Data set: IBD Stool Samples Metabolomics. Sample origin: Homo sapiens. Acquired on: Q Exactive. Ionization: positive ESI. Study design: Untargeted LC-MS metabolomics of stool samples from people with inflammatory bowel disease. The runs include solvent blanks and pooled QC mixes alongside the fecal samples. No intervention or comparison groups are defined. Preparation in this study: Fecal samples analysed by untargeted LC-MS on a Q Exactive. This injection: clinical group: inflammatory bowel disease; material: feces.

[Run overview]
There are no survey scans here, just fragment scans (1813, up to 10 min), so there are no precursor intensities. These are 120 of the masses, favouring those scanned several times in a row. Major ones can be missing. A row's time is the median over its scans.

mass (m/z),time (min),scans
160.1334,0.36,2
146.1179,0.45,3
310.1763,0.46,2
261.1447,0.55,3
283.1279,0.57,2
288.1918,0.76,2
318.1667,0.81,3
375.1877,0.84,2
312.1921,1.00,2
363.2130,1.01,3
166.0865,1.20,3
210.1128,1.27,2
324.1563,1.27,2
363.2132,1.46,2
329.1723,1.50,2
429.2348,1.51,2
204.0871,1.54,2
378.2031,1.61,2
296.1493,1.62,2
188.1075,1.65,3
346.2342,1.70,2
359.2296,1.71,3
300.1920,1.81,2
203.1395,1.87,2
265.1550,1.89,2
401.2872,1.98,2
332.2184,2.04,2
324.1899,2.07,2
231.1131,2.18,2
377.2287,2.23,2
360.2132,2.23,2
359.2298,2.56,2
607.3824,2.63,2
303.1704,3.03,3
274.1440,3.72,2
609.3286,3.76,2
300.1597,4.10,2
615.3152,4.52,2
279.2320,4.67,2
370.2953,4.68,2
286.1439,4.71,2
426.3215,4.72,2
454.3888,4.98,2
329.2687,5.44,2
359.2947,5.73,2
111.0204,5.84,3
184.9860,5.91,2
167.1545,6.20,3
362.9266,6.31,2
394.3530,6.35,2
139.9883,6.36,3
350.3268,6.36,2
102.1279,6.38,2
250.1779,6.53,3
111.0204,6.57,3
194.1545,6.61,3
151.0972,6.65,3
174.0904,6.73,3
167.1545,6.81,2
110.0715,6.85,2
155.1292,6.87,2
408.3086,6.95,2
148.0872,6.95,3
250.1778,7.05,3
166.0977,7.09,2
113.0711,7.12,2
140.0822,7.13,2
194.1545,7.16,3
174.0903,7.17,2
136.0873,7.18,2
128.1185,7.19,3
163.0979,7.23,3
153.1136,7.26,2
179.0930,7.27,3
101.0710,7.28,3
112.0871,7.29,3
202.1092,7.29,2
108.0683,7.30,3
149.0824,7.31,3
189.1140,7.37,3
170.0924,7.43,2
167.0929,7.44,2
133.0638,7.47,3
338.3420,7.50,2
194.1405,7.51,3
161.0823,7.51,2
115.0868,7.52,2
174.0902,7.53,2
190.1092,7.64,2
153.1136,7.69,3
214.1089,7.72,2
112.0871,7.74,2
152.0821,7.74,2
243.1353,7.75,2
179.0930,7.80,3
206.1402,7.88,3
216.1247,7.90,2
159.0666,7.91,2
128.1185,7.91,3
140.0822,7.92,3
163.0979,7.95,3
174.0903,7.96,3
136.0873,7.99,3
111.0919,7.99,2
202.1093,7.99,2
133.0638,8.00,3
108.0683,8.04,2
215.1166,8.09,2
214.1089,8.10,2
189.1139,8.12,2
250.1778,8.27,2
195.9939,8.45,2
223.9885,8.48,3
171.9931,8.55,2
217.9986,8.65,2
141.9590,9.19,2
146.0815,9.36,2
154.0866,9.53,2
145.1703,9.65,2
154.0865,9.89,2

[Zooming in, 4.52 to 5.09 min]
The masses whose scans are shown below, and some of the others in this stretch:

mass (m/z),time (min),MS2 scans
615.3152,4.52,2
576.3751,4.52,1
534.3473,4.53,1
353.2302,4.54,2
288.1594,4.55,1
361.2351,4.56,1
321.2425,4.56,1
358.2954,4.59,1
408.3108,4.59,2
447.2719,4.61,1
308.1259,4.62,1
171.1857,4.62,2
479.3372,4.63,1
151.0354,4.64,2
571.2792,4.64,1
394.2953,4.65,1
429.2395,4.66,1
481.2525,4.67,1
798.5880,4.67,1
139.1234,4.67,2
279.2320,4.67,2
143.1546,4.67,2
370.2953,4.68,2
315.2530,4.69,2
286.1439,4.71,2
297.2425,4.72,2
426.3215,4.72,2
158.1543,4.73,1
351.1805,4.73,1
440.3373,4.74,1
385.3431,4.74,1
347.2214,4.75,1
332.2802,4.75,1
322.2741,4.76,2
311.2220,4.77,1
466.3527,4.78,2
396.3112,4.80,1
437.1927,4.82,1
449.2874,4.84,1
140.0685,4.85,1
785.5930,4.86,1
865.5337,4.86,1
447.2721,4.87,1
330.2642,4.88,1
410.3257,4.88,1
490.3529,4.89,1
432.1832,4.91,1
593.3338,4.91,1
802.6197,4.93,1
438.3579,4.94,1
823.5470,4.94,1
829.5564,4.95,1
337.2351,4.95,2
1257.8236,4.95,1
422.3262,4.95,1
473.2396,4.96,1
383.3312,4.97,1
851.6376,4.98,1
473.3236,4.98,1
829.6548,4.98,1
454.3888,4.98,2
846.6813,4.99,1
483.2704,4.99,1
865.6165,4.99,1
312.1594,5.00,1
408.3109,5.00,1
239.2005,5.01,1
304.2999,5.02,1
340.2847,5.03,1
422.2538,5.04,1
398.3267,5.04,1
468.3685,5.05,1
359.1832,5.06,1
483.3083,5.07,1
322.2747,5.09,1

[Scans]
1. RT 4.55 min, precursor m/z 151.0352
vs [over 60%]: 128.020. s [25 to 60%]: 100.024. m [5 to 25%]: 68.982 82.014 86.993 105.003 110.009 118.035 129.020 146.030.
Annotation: Likely magnesium adduct ion: MgC5H7N2O2+.

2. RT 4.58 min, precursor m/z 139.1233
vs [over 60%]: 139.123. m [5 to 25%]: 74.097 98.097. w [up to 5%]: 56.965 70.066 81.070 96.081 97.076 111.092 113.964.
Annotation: Tentative composition C8H15N2+. This scan alone may not settle the call.
Peak formulas, by exact mass: 139.123: C8H15N2+ (precursor) | 111.092: C6H11N2+ (C2H4 lost) | 98.097: C6H12N+ (C2H3N lost) | 97.076: C5H9N2+ (C3H6 lost) | 96.081: C6H10N+ (C2H5N lost) | 81.070: C6H9+ (C2H6N2 lost) | 74.097: C4H12N+ (C4H3N lost) | 70.066: C4H8N+ (C4H7N lost)

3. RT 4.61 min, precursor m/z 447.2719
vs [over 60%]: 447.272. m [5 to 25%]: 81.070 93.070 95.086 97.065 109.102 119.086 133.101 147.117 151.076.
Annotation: Tentative composition C24H40NaO6+.
Peak formulas, by exact mass: 447.272: C24H40NaO6+ (precursor) | 151.076: C9H11O2+ | 147.117: C11H15+ | 133.101: C10H13+ | 119.086: C9H11+ | 109.102: C8H13+ | 97.065: C6H9O+ | 95.086: C7H11+ | 93.070: C7H9+ | 81.070: C6H9+

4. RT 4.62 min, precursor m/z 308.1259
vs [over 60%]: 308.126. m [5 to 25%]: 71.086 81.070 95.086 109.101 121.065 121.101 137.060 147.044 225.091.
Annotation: Tentative composition C17H19NNaO3+. This scan alone may not settle the call.
Peak formulas, by exact mass: 308.126: C17H19NNaO3+ (precursor) | 225.091: C15H13O2+ (C2H6NNaO lost) | 147.044: C9H7O2+ (C8H12NNaO lost) | 137.060: C8H9O2+ (C9H10NNaO lost) | 121.101: C9H13+ (C8H6NNaO3 lost) | 121.065: C8H9O+ (C9H10NNaO2 lost) | 109.101: C8H13+ (C9H6NNaO3 lost) | 95.086: C7H11+ | 81.070: C6H9+ | 71.086: C5H11+
Candidates for C17H19NO3 [M+Na]+, with the chance of each: 21% Piperine, O=C(C=CC=Cc1ccc2c(c1)OCO2)N1CCCCC1 | 79% other

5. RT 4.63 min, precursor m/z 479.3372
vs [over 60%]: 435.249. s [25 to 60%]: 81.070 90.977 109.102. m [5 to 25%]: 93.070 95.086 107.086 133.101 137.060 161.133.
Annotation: Ion C28H47O6+, likely [M+H]+ of C28H46O6; structure open. This scan alone may not settle the call.
Peak formulas, by exact mass: 161.133: C12H17+ | 137.060: C8H9O2+ | 133.101: C10H13+ | 109.102: C8H13+ | 107.086: C8H11+ | 95.086: C7H11+ | 93.070: C7H9+ | 81.070: C6H9+

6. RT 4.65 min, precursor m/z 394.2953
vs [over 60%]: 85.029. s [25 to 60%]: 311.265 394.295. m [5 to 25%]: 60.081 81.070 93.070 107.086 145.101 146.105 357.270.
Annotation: Tentative composition C23H40NO4+.
Peak formulas, by exact mass: 394.295: C23H40NO4+ (precursor) | 145.101: C11H13+ | 107.086: C8H11+ | 93.070: C7H9+ | 85.029: C4H5O2+ | 81.070: C6H9+ | 60.081: C3H10N+

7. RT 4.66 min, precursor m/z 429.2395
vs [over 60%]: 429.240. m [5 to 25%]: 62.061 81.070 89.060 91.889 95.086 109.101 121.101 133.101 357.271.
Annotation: Tentative composition C24H38KO4+. This scan alone may not settle the call.
Peak formulas, by exact mass: 429.240: C24H38KO4+ (precursor) | 133.101: C10H13+ | 121.101: C9H13+ | 109.101: C8H13+ | 95.086: C7H11+ | 81.070: C6H9+

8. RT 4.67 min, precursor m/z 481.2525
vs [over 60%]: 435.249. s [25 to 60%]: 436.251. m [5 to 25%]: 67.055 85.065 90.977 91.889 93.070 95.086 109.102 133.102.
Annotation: Low-mass fragments fit 133.102 C10H13+, 109.102 C8H13+, 95.086 C7H11+, 93.070 C7H9+, 85.065 C5H9O+, 67.055 C5H7+. No confident formula. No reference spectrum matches.

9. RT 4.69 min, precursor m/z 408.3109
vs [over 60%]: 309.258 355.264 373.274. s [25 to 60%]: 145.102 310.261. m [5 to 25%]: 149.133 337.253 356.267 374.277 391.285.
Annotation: Tentative: 12-Ketolithocholic acid (C24H38O4, [M+NH4]+), CC(CCC(=O)O)C1CCC2C3CCC4CC(O)CCC4(C)C3CC(=O)C12C, or a close isomer.
Peak formulas, by exact mass: 391.285: C24H39O4+ (NH3 lost) | 373.274: C24H37O3+ (H2O + NH3 lost) | 355.264: C24H35O2+ (2 H2O + NH3 lost) | 337.253: C24H33O+ | 309.258: C23H33+ | 149.133: C11H17+ | 145.102: C11H13+

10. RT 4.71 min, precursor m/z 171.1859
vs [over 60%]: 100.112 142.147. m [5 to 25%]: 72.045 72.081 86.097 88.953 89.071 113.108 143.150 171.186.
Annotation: Ion C10H23N2+, likely [M+H]+ of C10H22N2; structure open.
Peak formulas, by exact mass: 171.186: C10H23N2+ (precursor) | 113.108: C6H13N2+ (C4H10 lost) | 100.112: C6H14N+ (C4H9N lost) | 86.097: C5H12N+ (C5H11N lost) | 72.081: C4H10N+ (C6H13N lost)
Candidates for C10H22N2 [M+H]+, with the chance of each: 17% N,N,N',N'-tetraethylethene-1,2-diamine, CCN(C=CN(CC)CC)CC | 83% other

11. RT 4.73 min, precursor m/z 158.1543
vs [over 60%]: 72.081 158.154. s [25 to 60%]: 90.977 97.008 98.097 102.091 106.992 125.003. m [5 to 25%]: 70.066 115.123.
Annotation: Ion C9H20NO+, likely [M+H]+ of C9H19NO; structure open.

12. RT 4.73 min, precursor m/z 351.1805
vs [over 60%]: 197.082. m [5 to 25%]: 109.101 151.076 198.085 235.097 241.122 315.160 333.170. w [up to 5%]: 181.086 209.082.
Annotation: Ion C19H27O6+, likely [M+H]+ of C19H26O6; structure open.
Peak formulas, by exact mass: 333.170: C19H25O5+ (H2O lost) | 315.160: C19H23O4+ (2 H2O lost) | 241.122: C16H17O2+ | 235.097: C13H15O4+ (C6H12O2 lost) | 209.082: C11H13O4+ (C8H14O2 lost) | 197.082: C10H13O4+ (C9H14O2 lost) | 181.086: C10H13O3+ (C9H14O3 lost) | 151.076: C9H11O2+ | 109.101: C8H13+

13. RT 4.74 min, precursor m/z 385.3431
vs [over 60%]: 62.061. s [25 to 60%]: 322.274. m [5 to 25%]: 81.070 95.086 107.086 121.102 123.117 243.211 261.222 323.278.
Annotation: Tentative composition C22H45N2O3+. This scan alone may not settle the call.
Peak formulas, by exact mass: 322.274: C20H36NO2+ | 123.117: C9H15+ | 121.102: C9H13+ | 107.086: C8H11+ | 95.086: C7H11+ | 81.070: C6H9+ | 62.061: C2H8NO+

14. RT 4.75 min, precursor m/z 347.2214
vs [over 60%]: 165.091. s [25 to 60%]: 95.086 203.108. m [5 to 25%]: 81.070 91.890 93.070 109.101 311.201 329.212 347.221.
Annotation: The ion is C21H31O4+.
Peak formulas, by exact mass: 347.221: C21H31O4+ (precursor) | 329.212: C21H29O3+ (H2O lost) | 311.201: C21H27O2+ (2 H2O lost) | 203.108: C13H15O2+ (C8H16O2 lost) | 165.091: C10H13O2+ (C11H18O2 lost) | 109.101: C8H13+ | 95.086: C7H11+ | 93.070: C7H9+ | 81.070: C6H9+

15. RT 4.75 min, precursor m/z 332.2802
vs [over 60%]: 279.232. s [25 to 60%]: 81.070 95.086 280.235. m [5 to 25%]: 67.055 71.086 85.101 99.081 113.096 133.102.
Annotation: Ion C18H38NO4+, likely [M+NH4]+ of C18H34O4; structure open.
Peak formulas, by exact mass: 279.232: C18H31O2+ (2 H2O + NH3 lost) | 133.102: C10H13+ | 113.096: C7H13O+ | 99.081: C6H11O+ | 95.086: C7H11+ | 85.101: C6H13+ | 81.070: C6H9+ | 71.086: C5H11+ | 67.055: C5H7+

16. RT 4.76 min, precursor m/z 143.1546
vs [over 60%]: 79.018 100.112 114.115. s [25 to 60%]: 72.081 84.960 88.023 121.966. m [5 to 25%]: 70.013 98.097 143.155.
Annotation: Ion C8H19N2+, likely [M+H]+ of C8H18N2; structure open.
Peak formulas, by exact mass: 143.155: C8H19N2+ (precursor) | 100.112: C6H14N+ (C2H5N lost) | 98.097: C6H12N+ (C2H7N lost) | 72.081: C4H10N+ (C4H9N lost)

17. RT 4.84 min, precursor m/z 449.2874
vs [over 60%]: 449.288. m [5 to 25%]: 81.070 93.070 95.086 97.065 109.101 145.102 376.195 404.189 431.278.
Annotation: Tentative composition C24H42NaO6+. This scan alone may not settle the call.
Peak formulas, by exact mass: 449.288: C24H42NaO6+ (precursor) | 431.278: C24H40NaO5+ (H2O lost) | 145.102: C11H13+ | 109.101: C8H13+ | 97.065: C6H9O+ | 95.086: C7H11+ | 93.070: C7H9+ | 81.070: C6H9+

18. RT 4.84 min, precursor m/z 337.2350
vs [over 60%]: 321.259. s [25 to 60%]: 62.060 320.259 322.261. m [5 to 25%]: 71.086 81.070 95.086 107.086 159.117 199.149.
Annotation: Tentative composition C18H34NaO4+. This scan alone may not settle the call.

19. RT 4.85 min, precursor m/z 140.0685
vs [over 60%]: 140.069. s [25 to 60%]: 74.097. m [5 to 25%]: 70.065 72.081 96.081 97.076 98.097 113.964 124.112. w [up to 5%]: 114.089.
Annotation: Low-mass fragments fit 72.081 C4H10N+, 70.065 C4H8N+. No confident formula. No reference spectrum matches.

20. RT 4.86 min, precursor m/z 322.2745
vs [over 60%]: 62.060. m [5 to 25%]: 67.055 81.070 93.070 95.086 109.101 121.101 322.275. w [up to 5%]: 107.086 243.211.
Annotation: Tentatively the lipid NAE 18:3 (C20H35NO2, [M+H]+).
Peak formulas, by exact mass: 322.275: C20H36NO2+ (precursor) | 121.101: C9H13+ | 109.101: C8H13+ | 107.086: C8H11+ | 95.086: C7H11+ | 93.070: C7H9+ | 81.070: C6H9+ | 67.055: C5H7+ | 62.060: C2H8NO+

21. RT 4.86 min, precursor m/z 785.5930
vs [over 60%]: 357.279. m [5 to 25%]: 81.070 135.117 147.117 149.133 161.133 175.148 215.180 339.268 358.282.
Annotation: The ion is C48H81O8+. Class: Steroids and steroid derivatives.
Peak formulas, by exact mass: 357.279: C24H37O2+ | 339.268: C24H35O+ | 215.180: C16H23+ | 175.148: C13H19+ | 161.133: C12H17+ | 149.133: C11H17+ | 147.117: C11H15+ | 135.117: C10H15+ | 81.070: C6H9+

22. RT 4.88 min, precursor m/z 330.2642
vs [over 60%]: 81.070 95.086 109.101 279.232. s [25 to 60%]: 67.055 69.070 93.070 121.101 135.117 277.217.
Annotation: Ion C18H36NO4+, likely [M+NH4]+ of C18H32O4; structure open. Class: Fatty Acyls.
Peak formulas, by exact mass: 277.217: C18H29O2+ (2 H2O + NH3 lost) | 135.117: C10H15+ | 121.101: C9H13+ | 109.101: C8H13+ | 95.086: C7H11+ | 93.070: C7H9+ | 81.070: C6H9+ | 69.070: C5H9+ | 67.055: C5H7+

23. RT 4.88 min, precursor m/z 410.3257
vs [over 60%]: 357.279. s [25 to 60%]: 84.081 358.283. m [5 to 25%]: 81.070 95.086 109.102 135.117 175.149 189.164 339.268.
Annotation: The ion is C24H44NO4+. Class: Steroids and steroid derivatives.
Peak formulas, by exact mass: 357.279: C24H37O2+ (2 H2O + NH3 lost) | 339.268: C24H35O+ | 189.164: C14H21+ | 175.149: C13H19+ | 135.117: C10H15+ | 109.102: C8H13+ | 95.086: C7H11+ | 81.070: C6H9+

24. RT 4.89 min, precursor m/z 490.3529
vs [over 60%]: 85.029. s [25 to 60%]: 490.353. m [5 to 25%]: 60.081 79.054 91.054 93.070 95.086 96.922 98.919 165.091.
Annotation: Tentatively the lipid CAR 22:5;O (C29H47NO5, [M+H]+).
Peak formulas, by exact mass: 490.353: C29H48NO5+ (precursor) | 165.091: C10H13O2+ | 95.086: C7H11+ | 93.070: C7H9+ | 91.054: C7H7+ | 85.029: C4H5O2+ | 79.054: C6H7+ | 60.081: C3H10N+

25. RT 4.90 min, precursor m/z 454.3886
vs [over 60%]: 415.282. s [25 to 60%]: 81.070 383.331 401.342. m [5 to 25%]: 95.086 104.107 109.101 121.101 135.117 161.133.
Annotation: Ion C27H52NO4+, likely [M+NH4]+ of C27H48O4; structure open. Class: Steroids and steroid derivatives.
Peak formulas, by exact mass: 401.342: C27H45O2+ (2 H2O + NH3 lost) | 383.331: C27H43O+ | 161.133: C12H17+ | 135.117: C10H15+ | 121.101: C9H13+ | 109.101: C8H13+ | 95.086: C7H11+ | 81.070: C6H9+

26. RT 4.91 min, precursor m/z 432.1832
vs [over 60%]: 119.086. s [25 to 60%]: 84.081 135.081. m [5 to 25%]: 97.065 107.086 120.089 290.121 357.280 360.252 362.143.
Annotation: Low-mass fragments fit 135.081 C9H11O+, 119.086 C9H11+, 107.086 C8H11+, 97.065 C6H9O+, 84.081 C5H10N+. Ranked ion formulas (unconfirmed): C14H30N3O12+ 0.44. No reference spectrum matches.

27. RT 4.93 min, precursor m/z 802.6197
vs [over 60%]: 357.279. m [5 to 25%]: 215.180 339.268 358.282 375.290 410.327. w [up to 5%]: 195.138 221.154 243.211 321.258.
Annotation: The ion is C48H84NO8+. Another ion of the same compound would help confirm this.
Peak formulas, by exact mass: 410.327: C24H44NO4+ | 375.290: C24H39O3+ | 357.279: C24H37O2+ | 339.268: C24H35O+ | 243.211: C18H27+ | 215.180: C16H23+

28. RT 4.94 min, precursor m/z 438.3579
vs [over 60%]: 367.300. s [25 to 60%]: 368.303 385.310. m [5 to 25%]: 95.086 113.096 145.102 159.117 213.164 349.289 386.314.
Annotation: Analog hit: trihydroxycholestanoic acid | CC(CCCC(C)C1CCC2C3C(O)CC4CC(O)CCC4(C)C3CC(O)C12C)C(=O)O | [M+NH4]+ | delta -30.0106 | -CH2O. 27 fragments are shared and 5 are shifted. Formula C26H44O4, [M+NH4]+. The scaffold is a hypothesis.
Peak formulas, by exact mass: 385.310: C26H41O2+ (2 H2O + NH3 lost) | 367.300: C26H39O+ | 349.289: C26H37+ | 213.164: C16H21+ | 159.117: C12H15+ | 145.102: C11H13+ | 95.086: C7H11+

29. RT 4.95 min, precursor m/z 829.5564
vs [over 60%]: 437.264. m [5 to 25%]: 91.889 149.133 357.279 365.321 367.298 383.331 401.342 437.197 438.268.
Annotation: Low-mass fragments fit 149.133 C11H17+. No confident formula. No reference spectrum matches.

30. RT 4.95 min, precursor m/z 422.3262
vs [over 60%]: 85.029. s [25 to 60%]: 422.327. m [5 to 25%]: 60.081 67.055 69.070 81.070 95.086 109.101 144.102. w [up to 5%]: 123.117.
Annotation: The ion is C25H44NO4+.
Peak formulas, by exact mass: 422.327: C25H44NO4+ (precursor) | 144.102: C7H14NO2+ | 123.117: C9H15+ | 109.101: C8H13+ | 95.086: C7H11+ | 85.029: C4H5O2+ | 81.070: C6H9+ | 69.070: C5H9+ | 67.055: C5H7+ | 60.081: C3H10N+

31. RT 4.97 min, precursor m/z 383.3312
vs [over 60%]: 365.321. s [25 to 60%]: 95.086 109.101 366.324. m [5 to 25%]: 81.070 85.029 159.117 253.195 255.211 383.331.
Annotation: The ion is C27H43O+. Class: Steroids and steroid derivatives.
Peak formulas, by exact mass: 383.331: C27H43O+ (precursor) | 365.321: C27H41+ (H2O lost) | 255.211: C19H27+ (C8H16O lost) | 253.195: C19H25+ (C8H18O lost) | 159.117: C12H15+ | 109.101: C8H13+ | 95.086: C7H11+ | 81.070: C6H9+

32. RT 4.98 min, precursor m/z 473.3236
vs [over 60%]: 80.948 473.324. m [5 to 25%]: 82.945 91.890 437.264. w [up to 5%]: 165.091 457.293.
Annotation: Tentative composition C27H46NaO5+. Another ion of the same compound would help confirm this. Some main peaks are unassigned, so the spectrum may be mixed.

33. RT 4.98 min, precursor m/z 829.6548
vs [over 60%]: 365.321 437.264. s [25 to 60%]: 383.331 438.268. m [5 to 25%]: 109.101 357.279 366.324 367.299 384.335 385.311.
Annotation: Low-mass fragments fit 109.101 C8H13+. No confident formula. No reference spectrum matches.

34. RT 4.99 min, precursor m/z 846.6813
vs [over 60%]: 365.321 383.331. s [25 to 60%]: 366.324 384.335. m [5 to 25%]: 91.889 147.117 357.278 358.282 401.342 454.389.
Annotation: Low-mass fragments fit 147.117 C11H15+. No confident formula. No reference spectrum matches.

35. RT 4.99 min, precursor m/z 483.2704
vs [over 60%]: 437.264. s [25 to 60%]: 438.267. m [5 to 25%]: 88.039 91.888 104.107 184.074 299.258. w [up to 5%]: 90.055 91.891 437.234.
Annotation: Low-mass fragments fit 104.107 C5H14NO+, 88.039 C3H6NO2+. No confident formula. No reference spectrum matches.

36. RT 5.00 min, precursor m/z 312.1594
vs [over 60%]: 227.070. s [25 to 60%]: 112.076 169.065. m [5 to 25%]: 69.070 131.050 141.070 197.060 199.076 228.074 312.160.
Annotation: Likely Piperettine, O=C(C=CC=CC=Cc1ccc2c(c1)OCO2)N1CCCCC1 (C19H21NO3, [M+H]+).
Peak formulas, by exact mass: 312.160: C19H22NO3+ (precursor) | 227.070: C14H11O3+ (C5H11N lost) | 199.076: C13H11O2+ (C6H11NO lost) | 197.060: C13H9O2+ (C6H13NO lost) | 169.065: C12H9O+ (C7H13NO2 lost) | 141.070: C11H9+ (C8H13NO3 lost) | 131.050: C9H7O+ (C10H15NO2 lost) | 112.076: C6H10NO+ | 69.070: C5H9+
Candidates for C19H21NO3 [M+H]+, with the chance of each: 72% Piperettine, O=C(C=CC=CC=Cc1ccc2c(c1)OCO2)N1CCCCC1 | 28% other

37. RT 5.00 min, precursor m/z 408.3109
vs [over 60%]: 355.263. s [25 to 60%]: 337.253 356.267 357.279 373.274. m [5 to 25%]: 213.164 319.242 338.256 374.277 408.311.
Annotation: [M+NH4]+ of C24H38O4; a weak lead is 7alpha-hydroxy-3-oxo-5beta-cholan-24-oate, CC(CCC(=O)O)C1CCC2C3C(O)CC4CC(=O)CCC4(C)C3CCC12C or something close to it. Class: Steroids and steroid derivatives.
Peak formulas, by exact mass: 408.311: C24H42NO4+ (precursor) | 373.274: C24H37O3+ (H2O + NH3 lost) | 355.263: C24H35O2+ (2 H2O + NH3 lost) | 337.253: C24H33O+ | 319.242: C24H31+ | 213.164: C16H21+
Candidates for C24H38O4 [M+NH4]+, with the chance of each: 42% 7alpha-hydroxy-3-oxo-5beta-cholan-24-oate, CC(CCC(=O)O)C1CCC2C3C(O)CC4CC(=O)CCC4(C)C3CCC12C | 24% 12alpha-hydroxy-3-oxo-5beta-cholan-24-oate, CC(CCC(=O)O)C1CCC2C3CCC4CC(=O)CCC4(C)C3CC(O)C12C | 6% 3beta-Hydroxy-11-oxo-5beta-cholan-24-oic Acid, CC(CCC(=O)O)C1CCC2C3CCC4CC(O)CCC4(C)C3C(=O)CC12C | 5% CC(CCC(=O)O)C1CCC2C3CC(=O)C4CC(O)CCC4(C)C3CCC12C | 23% other

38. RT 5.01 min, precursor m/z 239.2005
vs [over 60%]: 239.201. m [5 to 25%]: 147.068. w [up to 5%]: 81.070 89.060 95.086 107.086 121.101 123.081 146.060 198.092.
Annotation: The ion is C15H27O2+.
Peak formulas, by exact mass: 239.201: C15H27O2+ (precursor) | 123.081: C8H11O+ (C7H16O lost) | 121.101: C9H13+ (C6H14O2 lost) | 107.086: C8H11+ (C7H16O2 lost) | 95.086: C7H11+ (C8H16O2 lost) | 81.070: C6H9+ (C9H18O2 lost)

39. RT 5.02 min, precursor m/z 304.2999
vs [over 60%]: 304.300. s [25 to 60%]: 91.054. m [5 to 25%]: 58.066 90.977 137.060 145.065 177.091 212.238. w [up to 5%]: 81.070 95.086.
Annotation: The ion is C21H38N+. Class: Benzene and substituted derivatives.
Peak formulas, by exact mass: 304.300: C21H38N+ (precursor) | 212.238: C14H30N+ (C7H8 lost) | 95.086: C7H11+ | 91.054: C7H7+ | 81.070: C6H9+ | 58.066: C3H8N+

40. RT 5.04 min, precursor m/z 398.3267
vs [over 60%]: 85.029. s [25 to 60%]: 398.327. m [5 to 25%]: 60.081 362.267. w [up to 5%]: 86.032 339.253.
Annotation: Level 3: CAR 16:1 | C23H43NO4 | [M+H]+.
Peak formulas, by exact mass: 398.327: C23H44NO4+ (precursor) | 85.029: C4H5O2+ | 60.081: C3H10N+

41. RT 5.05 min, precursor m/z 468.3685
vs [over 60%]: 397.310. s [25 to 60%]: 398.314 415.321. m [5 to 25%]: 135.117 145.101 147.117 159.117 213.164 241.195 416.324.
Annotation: Putatively trihydroxycholestanoic acid (C27H46O5, [M+NH4]+): C12CC(O)C3(C)C(C(C)CCCC(C)C(=O)O)CCC3C1C(O)CC1CC(O)CCC12C. Class: Lipids and lipid-like molecules / Steroids and steroid derivatives.
Peak formulas, by exact mass: 415.321: C27H43O3+ (2 H2O + NH3 lost) | 397.310: C27H41O2+ | 241.195: C18H25+ | 213.164: C16H21+ | 159.117: C12H15+ | 147.117: C11H15+ | 145.101: C11H13+ | 135.117: C10H15+

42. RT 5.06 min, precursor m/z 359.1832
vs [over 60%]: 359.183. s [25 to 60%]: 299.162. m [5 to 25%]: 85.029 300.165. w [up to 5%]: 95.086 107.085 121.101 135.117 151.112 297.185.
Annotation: Ion C19H28NaO5+, likely [M+Na]+ of C19H28O5; structure open.
Peak formulas, by exact mass: 359.183: C19H28NaO5+ (precursor) | 299.162: C17H24NaO3+ (C2H4O2 lost) | 151.112: C10H15O+ | 135.117: C10H15+ | 121.101: C9H13+ | 107.085: C8H11+ | 95.086: C7H11+ | 85.029: C4H5O2+

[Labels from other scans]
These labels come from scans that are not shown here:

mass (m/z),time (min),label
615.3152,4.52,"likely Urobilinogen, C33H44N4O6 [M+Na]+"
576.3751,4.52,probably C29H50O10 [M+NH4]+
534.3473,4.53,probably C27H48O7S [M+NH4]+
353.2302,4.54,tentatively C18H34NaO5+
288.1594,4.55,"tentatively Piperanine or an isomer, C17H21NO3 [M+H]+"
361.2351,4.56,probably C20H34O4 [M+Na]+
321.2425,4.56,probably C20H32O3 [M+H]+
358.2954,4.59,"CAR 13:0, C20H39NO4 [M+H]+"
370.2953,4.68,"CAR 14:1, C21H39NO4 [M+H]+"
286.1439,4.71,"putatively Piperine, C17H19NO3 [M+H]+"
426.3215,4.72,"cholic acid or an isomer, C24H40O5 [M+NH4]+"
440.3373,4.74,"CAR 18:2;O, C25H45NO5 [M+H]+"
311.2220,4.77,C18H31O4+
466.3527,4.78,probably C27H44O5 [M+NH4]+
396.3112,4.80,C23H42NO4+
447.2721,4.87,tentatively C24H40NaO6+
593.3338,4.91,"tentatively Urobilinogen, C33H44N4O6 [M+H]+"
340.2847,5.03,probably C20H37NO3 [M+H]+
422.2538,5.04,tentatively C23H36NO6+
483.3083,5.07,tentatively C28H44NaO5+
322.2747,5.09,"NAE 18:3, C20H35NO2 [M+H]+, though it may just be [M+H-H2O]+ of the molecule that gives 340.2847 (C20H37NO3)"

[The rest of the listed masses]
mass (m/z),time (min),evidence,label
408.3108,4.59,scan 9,"tentatively 12-Ketolithocholic acid or an isomer, C24H38O4 [M+NH4]+"
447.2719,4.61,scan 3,tentatively C24H40NaO6+
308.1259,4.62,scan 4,tentatively C17H19NNaO3+
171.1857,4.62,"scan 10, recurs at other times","probably C10H22N2 [M+H]+ (perhaps background, or a peak's tail)"
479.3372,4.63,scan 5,probably C28H46O6 [M+H]+
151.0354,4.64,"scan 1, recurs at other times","probably a magnesium adduct ion (perhaps background, or a peak's tail)"
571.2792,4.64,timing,probably [2M+H]+ of the molecule that gives 286.1439 (putatively Piperine)
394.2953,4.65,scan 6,tentatively C23H40NO4+
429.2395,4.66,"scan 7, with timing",probably [M+K]+ of the molecule that gives 408.3108 (tentatively 12-Ketolithocholic acid or an isomer)
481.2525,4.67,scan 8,no label
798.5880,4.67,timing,probably [2M+NH4]+ of the molecule that gives 408.3108 (tentatively 12-Ketolithocholic acid or an isomer)
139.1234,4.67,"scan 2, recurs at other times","tentatively C8H15N2+ (perhaps background, or a peak's tail)"
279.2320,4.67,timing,probably [M+H-2H2O]+ of the molecule that gives 332.2802 (C18H34O4)
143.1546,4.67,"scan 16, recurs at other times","probably C8H18N2 [M+H]+ (perhaps background, or a peak's tail)"
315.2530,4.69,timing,probably [M+H]+ of the molecule that gives 332.2802 (C18H34O4)
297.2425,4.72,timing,probably [M+H-H2O]+ of the molecule that gives 332.2802 (C18H34O4)
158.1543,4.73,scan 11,probably C9H19NO [M+H]+
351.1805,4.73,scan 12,probably C19H26O6 [M+H]+
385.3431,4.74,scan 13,tentatively C22H45N2O3+
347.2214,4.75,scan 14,C21H31O4+
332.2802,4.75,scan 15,probably C18H34O4 [M+NH4]+
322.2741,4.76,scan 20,"tentatively NAE 18:3, C20H35NO2 [M+H]+"
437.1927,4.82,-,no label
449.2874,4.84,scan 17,tentatively C24H42NaO6+
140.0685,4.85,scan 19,no label
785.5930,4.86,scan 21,C48H81O8+
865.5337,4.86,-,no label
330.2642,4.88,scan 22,probably C18H32O4 [M+NH4]+
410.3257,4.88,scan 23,C24H44NO4+
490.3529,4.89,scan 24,"tentatively CAR 22:5;O, C29H47NO5 [M+H]+"
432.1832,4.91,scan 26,no label
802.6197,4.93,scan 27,probably C48H84NO8+
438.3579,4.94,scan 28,probably C26H44O4 [M+NH4]+
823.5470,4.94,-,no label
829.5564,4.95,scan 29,no label
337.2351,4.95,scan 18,tentatively C18H34NaO4+
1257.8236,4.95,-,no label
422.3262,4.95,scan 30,C25H44NO4+
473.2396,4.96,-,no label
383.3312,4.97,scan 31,C27H43O+
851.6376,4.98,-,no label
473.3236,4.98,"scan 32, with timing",probably [M+Na]+ of the molecule that gives 468.3685 (putatively trihydroxycholestanoic acid)
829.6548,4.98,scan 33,no label
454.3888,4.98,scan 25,probably C27H48O4 [M+NH4]+
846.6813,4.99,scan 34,no label
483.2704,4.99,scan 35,no label
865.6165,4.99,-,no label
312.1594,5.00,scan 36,"likely Piperettine, C19H21NO3 [M+H]+"
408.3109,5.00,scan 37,"tentatively 7alpha-hydroxy-3-oxo-5beta-cholan-24-oate or an isomer, C24H38O4 [M+NH4]+"
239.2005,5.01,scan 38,C15H27O2+
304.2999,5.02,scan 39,C21H38N+
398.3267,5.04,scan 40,"CAR 16:1, C23H43NO4 [M+H]+"
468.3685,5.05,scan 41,"putatively trihydroxycholestanoic acid, C27H46O5 [M+NH4]+"
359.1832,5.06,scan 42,probably C19H28O5 [M+Na]+

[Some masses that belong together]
- At 4.59 min, 3 masses probably come from one molecule, tentatively 12-Ketolithocholic acid or an isomer (C24H38O4): 408.3108 [M+NH4]+, 429.2395 [M+K]+ and 798.5880 [2M+NH4]+.
- At 4.71 min, 2 masses probably come from one molecule, putatively Piperine (C17H19NO3): 286.1439 [M+H]+ and 571.2792 [2M+H]+.
- At 4.75 min, 4 masses probably come from one molecule, C18H34O4: 332.2802 [M+NH4]+, 315.2530 [M+H]+, 297.2425 [M+H-H2O]+ and 279.2320 [M+H-2H2O]+.
- At 5.05 min, 2 masses probably come from one molecule, putatively trihydroxycholestanoic acid (C27H46O5): 468.3685 [M+NH4]+ and 473.3236 [M+Na]+.